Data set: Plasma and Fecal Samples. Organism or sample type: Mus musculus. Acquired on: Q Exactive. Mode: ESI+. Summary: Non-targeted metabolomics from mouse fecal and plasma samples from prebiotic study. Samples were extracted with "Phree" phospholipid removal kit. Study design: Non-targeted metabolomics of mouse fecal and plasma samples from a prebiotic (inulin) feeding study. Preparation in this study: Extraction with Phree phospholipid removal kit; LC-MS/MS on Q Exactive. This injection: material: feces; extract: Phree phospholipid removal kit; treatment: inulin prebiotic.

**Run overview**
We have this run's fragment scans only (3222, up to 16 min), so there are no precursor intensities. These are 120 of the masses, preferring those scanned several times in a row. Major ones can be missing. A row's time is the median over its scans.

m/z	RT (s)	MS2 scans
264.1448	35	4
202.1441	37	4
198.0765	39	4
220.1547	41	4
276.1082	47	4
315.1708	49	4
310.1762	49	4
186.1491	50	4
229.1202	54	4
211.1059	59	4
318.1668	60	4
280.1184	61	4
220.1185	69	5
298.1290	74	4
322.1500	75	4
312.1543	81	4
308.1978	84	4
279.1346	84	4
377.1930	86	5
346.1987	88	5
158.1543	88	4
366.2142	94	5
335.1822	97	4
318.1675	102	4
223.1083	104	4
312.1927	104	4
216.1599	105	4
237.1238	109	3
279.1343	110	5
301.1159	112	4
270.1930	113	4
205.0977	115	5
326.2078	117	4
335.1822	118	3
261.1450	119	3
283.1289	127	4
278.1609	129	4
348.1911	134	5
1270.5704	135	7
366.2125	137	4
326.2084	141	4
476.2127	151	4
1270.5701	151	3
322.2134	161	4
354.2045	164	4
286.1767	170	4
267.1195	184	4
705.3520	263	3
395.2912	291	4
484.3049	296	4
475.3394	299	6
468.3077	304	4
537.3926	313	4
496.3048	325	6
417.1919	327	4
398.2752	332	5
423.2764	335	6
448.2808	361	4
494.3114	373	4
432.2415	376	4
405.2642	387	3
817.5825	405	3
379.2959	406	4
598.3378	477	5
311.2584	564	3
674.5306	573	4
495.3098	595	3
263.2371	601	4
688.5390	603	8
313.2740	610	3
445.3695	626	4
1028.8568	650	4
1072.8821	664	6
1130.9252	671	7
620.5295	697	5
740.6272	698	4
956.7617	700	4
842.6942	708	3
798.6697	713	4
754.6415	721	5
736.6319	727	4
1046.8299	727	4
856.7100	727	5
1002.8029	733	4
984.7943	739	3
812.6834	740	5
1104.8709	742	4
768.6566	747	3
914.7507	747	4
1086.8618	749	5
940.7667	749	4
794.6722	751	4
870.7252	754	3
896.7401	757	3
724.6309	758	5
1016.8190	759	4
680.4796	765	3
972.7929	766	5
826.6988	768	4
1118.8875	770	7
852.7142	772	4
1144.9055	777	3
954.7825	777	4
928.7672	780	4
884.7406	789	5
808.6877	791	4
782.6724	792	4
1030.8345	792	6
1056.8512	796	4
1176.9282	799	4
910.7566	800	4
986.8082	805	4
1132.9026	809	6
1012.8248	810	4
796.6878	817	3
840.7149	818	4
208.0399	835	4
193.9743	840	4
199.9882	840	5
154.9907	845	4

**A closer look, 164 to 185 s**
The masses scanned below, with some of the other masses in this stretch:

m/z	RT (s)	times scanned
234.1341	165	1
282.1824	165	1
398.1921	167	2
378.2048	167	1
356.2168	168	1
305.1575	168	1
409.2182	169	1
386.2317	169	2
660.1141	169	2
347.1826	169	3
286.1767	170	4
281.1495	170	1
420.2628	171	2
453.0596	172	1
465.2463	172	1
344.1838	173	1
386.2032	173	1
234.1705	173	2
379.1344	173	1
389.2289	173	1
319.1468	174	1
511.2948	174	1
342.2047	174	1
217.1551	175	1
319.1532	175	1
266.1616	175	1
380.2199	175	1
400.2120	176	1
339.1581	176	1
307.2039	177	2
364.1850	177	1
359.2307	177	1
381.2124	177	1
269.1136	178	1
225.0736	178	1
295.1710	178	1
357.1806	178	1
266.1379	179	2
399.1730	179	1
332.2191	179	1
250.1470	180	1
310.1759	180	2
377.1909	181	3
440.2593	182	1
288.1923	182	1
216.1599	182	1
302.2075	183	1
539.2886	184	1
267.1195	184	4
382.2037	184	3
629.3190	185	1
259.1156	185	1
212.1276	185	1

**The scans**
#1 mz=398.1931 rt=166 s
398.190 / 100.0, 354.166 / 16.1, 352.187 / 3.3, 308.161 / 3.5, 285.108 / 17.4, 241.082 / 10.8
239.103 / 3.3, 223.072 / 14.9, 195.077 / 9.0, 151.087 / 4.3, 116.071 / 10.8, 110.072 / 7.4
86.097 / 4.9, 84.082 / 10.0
Tentative formulas, best first: C18H28N3O7+, score 0.68. The first would be C18H27N3O7 as [M+H]+. Assuming C18H28N3O7+: assigned ions: 354.166 C16H24N3O6+, 352.187 C17H26N3O5+, 308.161 C15H22N3O4+, 285.108 C12H17N2O6+, 241.082 C10H13N2O5+, 239.103 C11H15N2O4+, 223.072 C10H11N2O4+, 195.077 C9H11N2O3+, 151.087 C8H11N2O+, 116.071 C5H10NO2+, 110.072 C5H8N3+, 86.097 C5H12N+, 84.082 C5H10N+. Losses from the precursor: CH2O2 to 352.187.

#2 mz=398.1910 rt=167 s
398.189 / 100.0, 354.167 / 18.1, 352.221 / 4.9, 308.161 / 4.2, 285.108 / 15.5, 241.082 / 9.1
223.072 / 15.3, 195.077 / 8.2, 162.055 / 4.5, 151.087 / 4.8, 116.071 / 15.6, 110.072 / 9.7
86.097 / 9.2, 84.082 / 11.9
Tentative formulas, best first: C18H28N3O7+, score 0.31. Small ions: 151.087 C8H11N2O+, 116.071 C5H10NO2+, 86.097 C5H12N+, 84.082 C5H10N+. Commonly read as 86.097 (leucine or isoleucine immonium), 84.082 (lysine or pipecolate immonium), though other structures fit.

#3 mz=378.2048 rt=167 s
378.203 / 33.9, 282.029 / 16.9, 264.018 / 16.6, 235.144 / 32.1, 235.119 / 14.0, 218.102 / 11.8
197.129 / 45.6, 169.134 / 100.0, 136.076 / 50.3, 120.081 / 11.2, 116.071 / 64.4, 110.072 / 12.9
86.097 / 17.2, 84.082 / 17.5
Tentatively Val-Tyr-Pro, CC(C)C(N)C(=O)NC(Cc1ccc(O)cc1)C(=O)N1CCCC1C(=O)O or a related isomer (C19H27N3O5, [M+H]+). Confidence 0.51. Likely class: Carboxylic acids and derivatives.
Ranked candidates for C19H27N3O5 [M+H]+: 0.33 Val-Tyr-Pro, CC(C)C(N)C(=O)NC(Cc1ccc(O)cc1)C(=O)N1CCCC1C(=O)O | 0.09 Tyr-Val-Pro, CC(C)C(NC(=O)C(N)Cc1ccc(O)cc1)C(=O)N1CCCC1C(=O)O | 0.58 none of these
Assigned peaks: 84.082 C5H10N+ | 86.097 C5H12N+ | 110.072 C5H8N3+ | 116.071 C5H10NO2+ | 120.081 C8H10N+ | 136.076 C8H10NO+ | 169.134 C9H17N2O+ | 197.129 C10H17N2O2+ | 235.144 C13H19N2O2+ | 378.203 C19H28N3O5+ precursor

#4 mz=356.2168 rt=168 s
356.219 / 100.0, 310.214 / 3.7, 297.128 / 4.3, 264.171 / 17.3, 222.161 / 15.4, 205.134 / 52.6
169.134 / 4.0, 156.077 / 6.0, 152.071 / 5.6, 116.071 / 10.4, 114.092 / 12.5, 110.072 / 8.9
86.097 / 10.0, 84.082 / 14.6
Tentative composition C17H30N3O5+. Confidence 0.86.
Assigned peaks: 84.082 C5H10N+ | 86.097 C5H12N+ | 110.072 C5H8N3+ | 114.092 C6H12NO+ | 116.071 C5H10NO2+ | 152.071 C8H10NO2+ | 156.077 C6H10N3O2+ | 169.134 C9H17N2O+ | 205.134 C12H17N2O+ | 222.161 C12H20N3O+ | 264.171 C14H22N3O2+ (C3H8O3 lost) | 310.214 C16H28N3O3+ (CH2O2 lost) | 356.219 C17H30N3O5+ precursor

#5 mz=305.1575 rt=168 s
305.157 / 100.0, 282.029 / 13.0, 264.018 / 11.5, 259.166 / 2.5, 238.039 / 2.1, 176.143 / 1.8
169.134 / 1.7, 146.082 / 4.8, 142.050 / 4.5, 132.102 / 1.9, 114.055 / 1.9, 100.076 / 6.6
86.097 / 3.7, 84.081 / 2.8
Small ions: 146.082 C6H12NO3+, 142.050 C6H8NO3+, 132.102 C6H14NO2+, 114.055 C5H8NO2+, 100.076 C5H10NO+, 86.097 C5H12N+, 84.081 C5H10N+. Commonly read as 86.097 (leucine or isoleucine immonium), 84.081 (lysine or pipecolate immonium), though other structures fit.

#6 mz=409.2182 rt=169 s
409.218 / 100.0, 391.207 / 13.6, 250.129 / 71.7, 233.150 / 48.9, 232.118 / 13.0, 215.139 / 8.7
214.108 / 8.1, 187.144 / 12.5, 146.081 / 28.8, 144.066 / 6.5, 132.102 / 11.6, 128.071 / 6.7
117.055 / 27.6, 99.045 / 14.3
C17H33N2O9+; most likely C17H32N2O9 as [M+H]+. No structure assigned. Confidence 0.87.
Assigned peaks: 99.045 C5H7O2+ | 117.055 C5H9O3+ | 128.071 C6H10NO2+ | 132.102 C6H14NO2+ | 144.066 C6H10NO3+ | 146.081 C6H12NO3+ | 187.144 C9H19N2O2+ | 214.108 C10H16NO4+ | 215.139 C10H19N2O3+ | 232.118 C10H18NO5+ | 233.150 C10H21N2O4+ | 250.129 C10H20NO6+ | 391.207 C17H31N2O8+ (H2O lost) | 409.218 C17H33N2O9+ precursor

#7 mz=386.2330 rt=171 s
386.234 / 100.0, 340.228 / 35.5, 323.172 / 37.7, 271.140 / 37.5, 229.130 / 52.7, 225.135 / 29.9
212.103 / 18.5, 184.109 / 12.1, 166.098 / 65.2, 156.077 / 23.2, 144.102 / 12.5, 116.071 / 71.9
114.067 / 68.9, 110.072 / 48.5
Losses from the precursor: CH2O2 to 340.228. Small ions: 166.098 C8H12N3O+, 156.077 C6H10N3O2+, 116.071 C5H10NO2+.

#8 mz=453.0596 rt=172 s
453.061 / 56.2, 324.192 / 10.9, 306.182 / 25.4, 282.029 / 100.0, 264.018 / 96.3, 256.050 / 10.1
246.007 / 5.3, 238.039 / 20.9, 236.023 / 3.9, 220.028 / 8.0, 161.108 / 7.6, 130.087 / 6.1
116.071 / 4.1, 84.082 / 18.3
Tentative formulas, best first: C18H17N2O10S+, score 0.39. Small ions: 161.108 C10H13N2+, 130.087 C6H12NO2+, 84.082 C5H10N+. Commonly read as 84.082 (lysine or pipecolate immonium), though other structures fit.

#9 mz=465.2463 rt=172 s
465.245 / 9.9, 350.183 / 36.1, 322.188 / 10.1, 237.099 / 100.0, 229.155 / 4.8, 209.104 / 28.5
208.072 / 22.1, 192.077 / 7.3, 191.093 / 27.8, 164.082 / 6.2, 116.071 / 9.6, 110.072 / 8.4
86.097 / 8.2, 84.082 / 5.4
Tentative composition C21H33N6O6+. Confidence 0.59.
Assigned peaks: 84.082 C5H10N+ | 86.097 C5H12N+ | 110.072 C5H8N3+ | 116.071 C5H10NO2+ | 164.082 C8H10N3O+ | 191.093 C9H11N4O+ | 192.077 C9H10N3O2+ | 208.072 C9H10N3O3+ | 209.104 C9H13N4O2+ | 229.155 C11H21N2O3+ | 237.099 C10H13N4O3+ | 322.188 C15H24N5O3+ | 350.183 C16H24N5O4+ | 465.245 C21H33N6O6+ precursor

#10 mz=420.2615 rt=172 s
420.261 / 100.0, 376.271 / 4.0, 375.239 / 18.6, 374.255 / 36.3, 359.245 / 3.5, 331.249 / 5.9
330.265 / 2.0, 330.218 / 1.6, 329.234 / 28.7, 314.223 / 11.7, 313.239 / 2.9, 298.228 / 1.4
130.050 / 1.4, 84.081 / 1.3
Tentative formulas, best first: C20H38NO8+, score 0.29. Losses from the precursor: CO2 to 376.271, CH3NO to 375.239, CH2O2 to 374.255.

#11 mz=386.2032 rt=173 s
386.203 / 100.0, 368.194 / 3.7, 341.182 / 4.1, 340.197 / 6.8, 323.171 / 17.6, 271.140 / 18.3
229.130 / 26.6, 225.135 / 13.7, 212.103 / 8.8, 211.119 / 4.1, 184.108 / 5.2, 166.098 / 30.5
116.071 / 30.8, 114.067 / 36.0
C16H28N5O6+; most likely C16H27N5O6 as [M+H]+. No structure assigned. Confidence 0.84. Likely class: Carboxylic acids and derivatives.
Assigned peaks: 114.067 C4H8N3O+ | 116.071 C5H10NO2+ | 166.098 C8H12N3O+ | 184.108 C8H14N3O2+ | 211.119 C9H15N4O2+ | 212.103 C9H14N3O3+ | 229.130 C9H17N4O3+ | 271.140 C11H19N4O4+ | 323.171 C15H23N4O4+ (CH5NO2 lost) | 341.182 C15H25N4O5+ (CH3NO lost) | 368.194 C16H26N5O5+ (H2O lost) | 386.203 C16H28N5O6+ precursor

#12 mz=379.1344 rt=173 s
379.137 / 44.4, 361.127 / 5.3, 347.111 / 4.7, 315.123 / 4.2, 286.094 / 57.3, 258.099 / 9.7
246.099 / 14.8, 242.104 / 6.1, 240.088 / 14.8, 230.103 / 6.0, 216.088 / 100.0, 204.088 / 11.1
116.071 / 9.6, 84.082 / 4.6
C15H19N6O6+; most likely C15H18N6O6 as [M+H]+. No structure assigned. Confidence 0.91.
Ranked candidates for C15H18N6O6 [M+H]+: 0.22 COC(=O)NC(C(=O)O)C(O)Cc1c(C)nc2n(C)c3nc[nH]c3c(=O)n12 (in silico) | 0.78 none of these
Assigned peaks: 84.082 C5H10N+ | 116.071 C5H10NO2+ | 204.088 C9H10N5O+ | 216.088 C10H10N5O+ | 286.094 C13H12N5O3+ (C2H7NO3 lost) | 347.111 C14H15N6O5+ (CH4O lost) | 361.127 C15H17N6O5+ (H2O lost) | 379.137 C15H19N6O6+ precursor

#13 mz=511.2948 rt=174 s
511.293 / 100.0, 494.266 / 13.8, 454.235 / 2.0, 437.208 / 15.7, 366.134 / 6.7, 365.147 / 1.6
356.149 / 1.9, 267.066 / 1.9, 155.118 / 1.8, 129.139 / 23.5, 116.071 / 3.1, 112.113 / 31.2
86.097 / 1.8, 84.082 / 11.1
Small ions: 129.139 C7H17N2+, 116.071 C5H10NO2+, 112.113 C7H14N+, 86.097 C5H12N+, 84.082 C5H10N+. Commonly read as 84.082 (lysine or pipecolate immonium), though other structures fit.

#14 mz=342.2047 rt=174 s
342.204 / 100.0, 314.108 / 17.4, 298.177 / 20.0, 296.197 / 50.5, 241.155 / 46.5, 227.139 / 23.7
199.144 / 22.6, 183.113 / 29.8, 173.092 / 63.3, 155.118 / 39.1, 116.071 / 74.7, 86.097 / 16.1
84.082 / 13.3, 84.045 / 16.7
Tentative composition C16H28N3O5+. Confidence 0.74.
Assigned peaks: 84.045 C4H6NO+ | 84.082 C5H10N+ | 86.097 C5H12N+ | 116.071 C5H10NO2+ | 155.118 C8H15N2O+ | 173.092 C7H13N2O3+ | 183.113 C9H15N2O2+ | 199.144 C10H19N2O2+ | 227.139 C11H19N2O3+ | 241.155 C12H21N2O3+ | 296.197 C15H26N3O3+ (CH2O2 lost) | 298.177 C14H24N3O4+ (C2H4O lost) | 342.204 C16H28N3O5+ precursor

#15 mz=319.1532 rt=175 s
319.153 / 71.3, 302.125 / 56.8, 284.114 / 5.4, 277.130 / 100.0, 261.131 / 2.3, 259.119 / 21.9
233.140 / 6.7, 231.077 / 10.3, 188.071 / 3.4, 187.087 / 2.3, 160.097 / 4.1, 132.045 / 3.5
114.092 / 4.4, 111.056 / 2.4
Tentative composition C14H19N6O3+. Confidence 0.77.
Assigned peaks: 114.092 C6H12NO+ | 160.097 C7H14NO3+ | 231.077 C12H11N2O3+ (C2H8N4 lost) | 233.140 C12H17N4O+ (C2H2N2O2 lost) | 259.119 C13H15N4O2+ (CH4N2O lost) | 277.130 C13H17N4O3+ (CH2N2 lost) | 284.114 C14H14N5O2+ (H2O + NH3 lost) | 302.125 C14H16N5O3+ (NH3 lost) | 319.153 C14H19N6O3+ precursor

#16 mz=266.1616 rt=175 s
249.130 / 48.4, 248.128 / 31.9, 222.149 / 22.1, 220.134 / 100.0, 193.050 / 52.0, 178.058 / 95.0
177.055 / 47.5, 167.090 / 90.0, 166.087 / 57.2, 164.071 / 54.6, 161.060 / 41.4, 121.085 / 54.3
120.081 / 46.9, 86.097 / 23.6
Tentative composition C11H24NO6+. The call may need more than this one scan.

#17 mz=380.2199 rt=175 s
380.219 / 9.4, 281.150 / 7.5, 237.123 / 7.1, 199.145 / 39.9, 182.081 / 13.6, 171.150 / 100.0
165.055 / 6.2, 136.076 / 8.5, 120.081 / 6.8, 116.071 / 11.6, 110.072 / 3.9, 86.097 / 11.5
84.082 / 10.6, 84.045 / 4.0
Tentatively Val-Val-Tyr, CC(C)C(N)C(=O)NC(C(=O)NC(Cc1ccc(O)cc1)C(=O)O)C(C)C or a related isomer (C19H29N3O5, [M+H]+). Confidence 0.52. Likely class: Polypeptides.
Ranked candidates for C19H29N3O5 [M+H]+: 0.30 Val-Val-Tyr, CC(C)C(N)C(=O)NC(C(=O)NC(Cc1ccc(O)cc1)C(=O)O)C(C)C | 0.70 none of these
Assigned peaks: 84.082 C5H10N+ | 86.097 C5H12N+ | 116.071 C5H10NO2+ | 120.081 C8H10N+ | 136.076 C8H10NO+ | 165.055 C9H9O3+ | 171.150 C9H19N2O+ | 182.081 C9H12NO3+ | 199.145 C10H19N2O2+ | 237.123 C12H17N2O3+ | 281.150 C14H21N2O4+ (C5H9NO lost) | 380.219 C19H30N3O5+ precursor

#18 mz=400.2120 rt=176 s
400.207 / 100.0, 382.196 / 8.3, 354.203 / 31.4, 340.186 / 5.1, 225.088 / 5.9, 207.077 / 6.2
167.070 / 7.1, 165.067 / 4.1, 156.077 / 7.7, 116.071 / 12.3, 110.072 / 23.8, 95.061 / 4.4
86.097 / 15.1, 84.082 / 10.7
Small ions: 156.077 C6H10N3O2+, 116.071 C5H10NO2+, 95.061 C5H7N2+, 86.097 C5H12N+, 84.082 C5H10N+. Commonly read as 86.097 (leucine or isoleucine immonium), 84.082 (lysine or pipecolate immonium), though other structures fit.

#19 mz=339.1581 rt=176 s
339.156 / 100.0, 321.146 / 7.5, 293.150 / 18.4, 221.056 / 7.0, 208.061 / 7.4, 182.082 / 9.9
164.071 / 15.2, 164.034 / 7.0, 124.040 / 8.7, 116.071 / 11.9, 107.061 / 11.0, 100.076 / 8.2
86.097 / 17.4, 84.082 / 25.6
Small ions: 124.040 C6H6NO2+, 116.071 C5H10NO2+, 107.061 C6H7N2+, 100.076 C5H10NO+, 86.097 C5H12N+, 84.082 C5H10N+. Commonly read as 86.097 (leucine or isoleucine immonium), 84.082 (lysine or pipecolate immonium), though other structures fit.

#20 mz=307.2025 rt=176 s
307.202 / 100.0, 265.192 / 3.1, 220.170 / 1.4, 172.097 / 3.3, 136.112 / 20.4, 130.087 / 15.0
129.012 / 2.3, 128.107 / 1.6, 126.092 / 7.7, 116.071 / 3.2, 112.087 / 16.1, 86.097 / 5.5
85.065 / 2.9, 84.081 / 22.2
C17H27N2O3+; most likely C17H26N2O3 as [M+H]+. No structure assigned. Confidence 0.98.
Ranked candidates for C17H26N2O3 [M+H]+: 0.19 CC(=O)NC(CCCCNCCCc1ccccc1)C(=O)O (in silico) | 0.81 none of these
Assigned peaks: 84.081 C5H10N+ | 85.065 C5H9O+ | 86.097 C5H12N+ | 116.071 C5H10NO2+ | 126.092 C7H12NO+ | 128.107 C7H14NO+ | 130.087 C6H12NO2+ | 136.112 C9H14N+ | 172.097 C8H14NO3+ | 220.170 C14H22NO+ (C3H5NO2 lost) | 265.192 C15H25N2O2+ (C2H2O lost) | 307.202 C17H27N2O3+ precursor

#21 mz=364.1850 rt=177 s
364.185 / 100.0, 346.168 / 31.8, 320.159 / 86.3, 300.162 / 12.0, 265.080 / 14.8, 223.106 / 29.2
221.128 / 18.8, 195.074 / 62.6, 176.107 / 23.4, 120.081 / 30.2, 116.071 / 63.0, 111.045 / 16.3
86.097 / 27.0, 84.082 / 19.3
Composition C16H27N3NaO5+; not identified further. Another ion of the same compound would help confirm this. Confidence 0.97.
Assigned peaks: 84.082 C5H10N+ | 86.097 C5H12N+ | 111.045 C6H7O2+ | 116.071 C5H10NO2+ | 120.081 C8H10N+ | 176.107 C11H14NO+ | 195.074 C7H12N2NaO3+ | 221.128 C12H17N2O2+ | 223.106 C9H16N2NaO3+ | 265.080 C10H14N2NaO5+ (C6H13N lost) | 320.159 C14H23N3NaO4+ (C2H4O lost) | 364.185 C16H27N3NaO5+ precursor

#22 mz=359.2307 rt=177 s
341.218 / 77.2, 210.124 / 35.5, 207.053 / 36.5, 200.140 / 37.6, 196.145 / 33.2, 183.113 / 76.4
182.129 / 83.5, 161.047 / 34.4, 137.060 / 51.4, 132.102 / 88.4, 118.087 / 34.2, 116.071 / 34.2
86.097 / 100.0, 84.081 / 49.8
C16H31N4O5+; most likely C16H30N4O5 as [M+H]+. No structure assigned. Confidence 0.99.
Assigned peaks: 84.081 C5H10N+ | 86.097 C5H12N+ | 116.071 C5H10NO2+ | 118.087 C5H12NO2+ | 132.102 C6H14NO2+ | 137.060 C8H9O2+ | 161.047 C9H7NO2+• | 182.129 C9H16N3O+ | 183.113 C9H15N2O2+ | 196.145 C10H18N3O+ | 200.140 C9H18N3O2+ | 210.124 C10H16N3O2+ | 341.218 C16H29N4O4+ (H2O lost)

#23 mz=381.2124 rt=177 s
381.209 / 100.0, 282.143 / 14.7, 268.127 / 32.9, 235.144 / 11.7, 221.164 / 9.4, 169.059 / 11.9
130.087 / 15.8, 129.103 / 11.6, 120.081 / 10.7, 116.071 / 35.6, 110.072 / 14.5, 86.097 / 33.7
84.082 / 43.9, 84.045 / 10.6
Elutes with scan 22, and together they fit one molecule, C16H30N4O5, as [M+H]+ there and [M+Na]+ here. From this scan alone: Small ions: 130.087 C6H12NO2+, 129.103 C6H13N2O+, 120.081 C8H10N+, 116.071 C5H10NO2+, 86.097 C5H12N+, 84.082 C5H10N+, 84.045 C4H6NO+. Commonly read as 120.081 (phenylalanine immonium), 86.097 (leucine or isoleucine immonium), 84.082 (lysine or pipecolate immonium), though other structures fit.

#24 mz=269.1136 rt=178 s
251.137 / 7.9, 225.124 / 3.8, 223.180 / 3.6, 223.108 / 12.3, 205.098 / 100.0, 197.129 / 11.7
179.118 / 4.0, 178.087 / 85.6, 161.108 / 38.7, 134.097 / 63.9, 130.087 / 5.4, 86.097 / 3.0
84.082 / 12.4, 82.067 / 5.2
C12H17N2O5+; most likely C12H16N2O5 as [M+H]+. No structure assigned. Confidence 0.98. Likely class: Carboxylic acids and derivatives.
Ranked candidates for C12H16N2O5 [M+H]+: 0.18 NC(CCCCn1c(C=O)ccc1C(=O)O)C(=O)O (in silico) | 0.82 none of these
Assigned peaks: 130.087 C6H12NO2+ | 134.097 C9H12N+ | 161.108 C10H13N2+ | 178.087 C10H12NO2+ (C2H5NO3 lost) | 179.118 C10H15N2O+ (C2H2O4 lost) | 197.129 C10H17N2O2+ (C2O3 lost) | 205.098 C11H13N2O2+ (CH2O2 + H2O lost) | 223.108 C11H15N2O3+ (CH2O2 lost)

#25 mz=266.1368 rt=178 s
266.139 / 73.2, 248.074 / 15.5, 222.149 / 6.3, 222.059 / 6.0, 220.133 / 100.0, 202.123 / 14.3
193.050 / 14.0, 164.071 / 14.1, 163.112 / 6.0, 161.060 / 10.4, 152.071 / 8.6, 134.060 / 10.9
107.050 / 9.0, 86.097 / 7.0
Small ions: 86.097 C5H12N+.

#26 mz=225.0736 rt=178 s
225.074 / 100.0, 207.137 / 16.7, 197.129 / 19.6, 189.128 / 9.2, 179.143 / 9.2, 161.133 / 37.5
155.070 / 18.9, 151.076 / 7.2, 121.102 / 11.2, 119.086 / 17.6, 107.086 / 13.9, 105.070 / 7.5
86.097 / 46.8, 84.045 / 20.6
Small ions: 84.045 C4H6NO+. Commonly read as 84.045 (glutamate or glutamine fragment), though other structures fit.

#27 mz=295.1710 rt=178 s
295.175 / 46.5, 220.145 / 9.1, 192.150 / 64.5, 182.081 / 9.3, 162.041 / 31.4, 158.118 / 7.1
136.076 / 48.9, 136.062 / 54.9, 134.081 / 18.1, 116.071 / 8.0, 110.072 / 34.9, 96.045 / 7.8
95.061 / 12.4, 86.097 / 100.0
Small ions: 136.062 C5H6N5+, 116.071 C5H10NO2+, 95.061 C5H7N2+, 86.097 C5H12N+. Commonly read as 136.062 (protonated adenine), 86.097 (leucine or isoleucine immonium), though other structures fit.

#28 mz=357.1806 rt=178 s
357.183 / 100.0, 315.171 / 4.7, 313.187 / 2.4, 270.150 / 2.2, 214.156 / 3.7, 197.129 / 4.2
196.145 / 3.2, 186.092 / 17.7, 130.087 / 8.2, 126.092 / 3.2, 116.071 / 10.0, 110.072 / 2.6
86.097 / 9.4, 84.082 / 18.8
C20H25N2O4+; most likely C20H24N2O4 as [M+H]+. No structure assigned. Confidence 0.71.
Assigned peaks: 84.082 C5H10N+ | 86.097 C5H12N+ | 116.071 C5H10NO2+ | 126.092 C7H12NO+ | 130.087 C6H12NO2+ | 186.092 C12H12NO+ | 197.129 C10H17N2O2+ | 270.150 C17H20NO2+ (C3H5NO2 lost) | 315.171 C18H23N2O3+ (C2H2O lost) | 357.183 C20H25N2O4+ precursor

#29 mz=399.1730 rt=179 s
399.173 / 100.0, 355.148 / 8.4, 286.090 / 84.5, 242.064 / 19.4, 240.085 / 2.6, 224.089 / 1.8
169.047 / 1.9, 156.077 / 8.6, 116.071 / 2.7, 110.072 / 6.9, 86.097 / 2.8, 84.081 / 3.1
C16H28N2NaO8+; most likely C16H28N2O8 as [M+Na]+. No structure assigned. Another ion of the same compound would help confirm this. Confidence 0.84.
Assigned peaks: 242.064 C8H13NNaO6+ | 286.090 C10H17NNaO7+ | 355.148 C14H24N2NaO7+ (C2H4O lost) | 399.173 C16H28N2NaO8+ precursor

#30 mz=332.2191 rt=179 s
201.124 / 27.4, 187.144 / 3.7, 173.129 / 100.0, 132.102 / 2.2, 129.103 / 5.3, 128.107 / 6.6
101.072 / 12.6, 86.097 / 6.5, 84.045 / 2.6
C15H30N3O5+; most likely C15H29N3O5 as [M+H]+. No structure assigned. Confidence 0.98.
Ranked candidates for C15H29N3O5 [M+H]+: 0.21 Thr-Val-Leu, CC(C)CC(NC(=O)C(NC(=O)C(N)C(C)O)C(C)C)C(=O)O | 0.09 Thr-Val-Ile, CCC(C)C(NC(=O)C(NC(=O)C(N)C(C)O)C(C)C)C(=O)O | 0.70 none of these
Assigned peaks: 86.097 C5H12N+ | 101.072 C4H9N2O+ | 128.107 C7H14NO+ | 129.103 C6H13N2O+ | 173.129 C8H17N2O2+ | 201.124 C9H17N2O3+

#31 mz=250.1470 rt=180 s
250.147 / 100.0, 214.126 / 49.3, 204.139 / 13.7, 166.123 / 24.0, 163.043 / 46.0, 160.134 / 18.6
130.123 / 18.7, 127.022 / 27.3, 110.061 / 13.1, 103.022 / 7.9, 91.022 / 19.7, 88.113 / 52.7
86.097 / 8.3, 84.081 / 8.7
Level 4: C11H23NO3S | [M+H]+.
Assigned peaks: 84.081 C5H10N+ | 86.097 C5H12N+ | 88.113 C5H14N+ | 91.022 C3H7OS+ | 103.022 C4H7OS+ | 110.061 C6H8NO+ | 127.022 C6H7OS+ | 130.123 C7H16NO+ | 160.134 C8H18NO2+ (C3H6OS lost) | 163.043 C6H11O3S+ (C5H13N lost) | 166.123 C10H16NO+ | 214.126 C11H20NOS+ (2 H2O lost) | 250.147 C11H24NO3S+ precursor

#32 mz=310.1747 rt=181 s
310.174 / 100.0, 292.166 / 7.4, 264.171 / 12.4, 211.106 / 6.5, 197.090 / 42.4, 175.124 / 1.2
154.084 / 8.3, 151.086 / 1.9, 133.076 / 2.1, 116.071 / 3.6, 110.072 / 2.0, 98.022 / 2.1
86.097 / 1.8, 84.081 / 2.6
C13H25N3NaO4+; most likely C13H25N3O4 as [M+Na]+. No structure assigned. Confidence 0.86.
Assigned peaks: 84.081 C5H10N+ | 86.097 C5H12N+ | 98.022 C2H5NNaO2+ | 110.072 C5H8N3+ | 116.071 C5H10NO2+ | 133.076 C8H9N2+ | 151.086 C8H11N2O+ | 154.084 C6H13NNaO2+ | 197.090 C7H14N2NaO3+ | 211.106 C8H16N2NaO3+ (C5H9NO lost) | 310.174 C13H25N3NaO4+ precursor

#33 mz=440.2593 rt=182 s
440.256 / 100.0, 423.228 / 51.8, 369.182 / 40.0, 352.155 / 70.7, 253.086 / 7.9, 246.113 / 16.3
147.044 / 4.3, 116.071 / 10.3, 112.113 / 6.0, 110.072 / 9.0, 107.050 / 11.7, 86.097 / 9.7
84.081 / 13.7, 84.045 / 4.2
Small ions: 116.071 C5H10NO2+, 112.113 C7H14N+, 107.050 C7H7O+, 86.097 C5H12N+, 84.081 C5H10N+, 84.045 C4H6NO+. Commonly read as 84.081 (lysine or pipecolate immonium), though other structures fit.

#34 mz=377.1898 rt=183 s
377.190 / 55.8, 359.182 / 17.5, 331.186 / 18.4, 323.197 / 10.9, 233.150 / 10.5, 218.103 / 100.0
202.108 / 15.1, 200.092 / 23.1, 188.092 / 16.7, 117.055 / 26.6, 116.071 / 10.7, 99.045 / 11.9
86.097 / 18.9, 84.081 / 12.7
Appears at about the same time as scan 29, and together they fit one molecule, C16H28N2O8, as [M+Na]+ there and [M+H]+ here. Without that clue: Small ions: 117.055 C5H9O3+, 116.071 C5H10NO2+, 99.045 C5H7O2+, 86.097 C5H12N+, 84.081 C5H10N+. Commonly read as 86.097 (leucine or isoleucine immonium), though other structures fit.

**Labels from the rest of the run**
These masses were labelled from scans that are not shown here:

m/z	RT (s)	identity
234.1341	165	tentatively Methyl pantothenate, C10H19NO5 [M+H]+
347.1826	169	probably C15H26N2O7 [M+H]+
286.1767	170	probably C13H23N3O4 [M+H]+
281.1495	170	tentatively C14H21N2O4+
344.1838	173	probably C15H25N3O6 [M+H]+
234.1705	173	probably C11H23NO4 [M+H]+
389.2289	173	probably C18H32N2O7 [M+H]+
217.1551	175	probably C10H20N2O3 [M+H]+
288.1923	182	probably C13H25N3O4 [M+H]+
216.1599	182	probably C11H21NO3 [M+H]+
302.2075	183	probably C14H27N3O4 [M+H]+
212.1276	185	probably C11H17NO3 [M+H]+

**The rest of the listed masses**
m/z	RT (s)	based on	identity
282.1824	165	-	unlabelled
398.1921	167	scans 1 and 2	unlabelled
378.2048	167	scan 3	tentatively Val-Tyr-Pro or an isomer, C19H27N3O5 [M+H]+
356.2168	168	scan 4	tentatively C17H30N3O5+
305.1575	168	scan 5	unlabelled
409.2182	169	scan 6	probably C17H32N2O9 [M+H]+
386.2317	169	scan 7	unlabelled
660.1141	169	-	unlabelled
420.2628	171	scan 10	unlabelled
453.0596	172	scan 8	unlabelled
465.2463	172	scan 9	tentatively C21H33N6O6+
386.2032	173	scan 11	probably C16H27N5O6 [M+H]+
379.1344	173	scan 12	probably C15H18N6O6 [M+H]+
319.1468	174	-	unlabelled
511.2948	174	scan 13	unlabelled
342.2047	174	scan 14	tentatively C16H28N3O5+
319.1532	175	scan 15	tentatively C14H19N6O3+
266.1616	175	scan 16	tentatively C11H24NO6+
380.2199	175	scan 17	tentatively Val-Val-Tyr or an isomer, C19H29N3O5 [M+H]+
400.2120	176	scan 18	unlabelled
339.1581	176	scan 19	unlabelled
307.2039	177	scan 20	probably C17H26N2O3 [M+H]+
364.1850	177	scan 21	probably C16H27N3NaO5+
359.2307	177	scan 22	probably C16H30N4O5 [M+H]+
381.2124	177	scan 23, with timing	probably [M+Na]+ of the molecule that gives 359.2307 (C16H30N4O5)
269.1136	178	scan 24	probably C12H16N2O5 [M+H]+
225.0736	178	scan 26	unlabelled
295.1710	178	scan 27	unlabelled
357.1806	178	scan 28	probably C20H24N2O4 [M+H]+
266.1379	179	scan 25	unlabelled
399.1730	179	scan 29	probably C16H28N2O8 [M+Na]+
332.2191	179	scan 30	probably C15H29N3O5 [M+H]+
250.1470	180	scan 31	probably C11H23NO3S [M+H]+
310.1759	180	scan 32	probably C13H25N3O4 [M+Na]+
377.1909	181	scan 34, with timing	probably [M+H]+ of the molecule that gives 399.1730 (C16H28N2O8)
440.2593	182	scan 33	unlabelled
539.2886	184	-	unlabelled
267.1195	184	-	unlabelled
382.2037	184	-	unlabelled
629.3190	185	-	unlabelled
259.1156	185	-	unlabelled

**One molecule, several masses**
- At 177 s, 2 masses probably come from one molecule, C16H30N4O5: 359.2307 [M+H]+ and 381.2124 [M+Na]+.
- At 179 s, 2 masses probably come from one molecule, C16H28N2O8: 399.1730 [M+Na]+ and 377.1909 [M+H]+.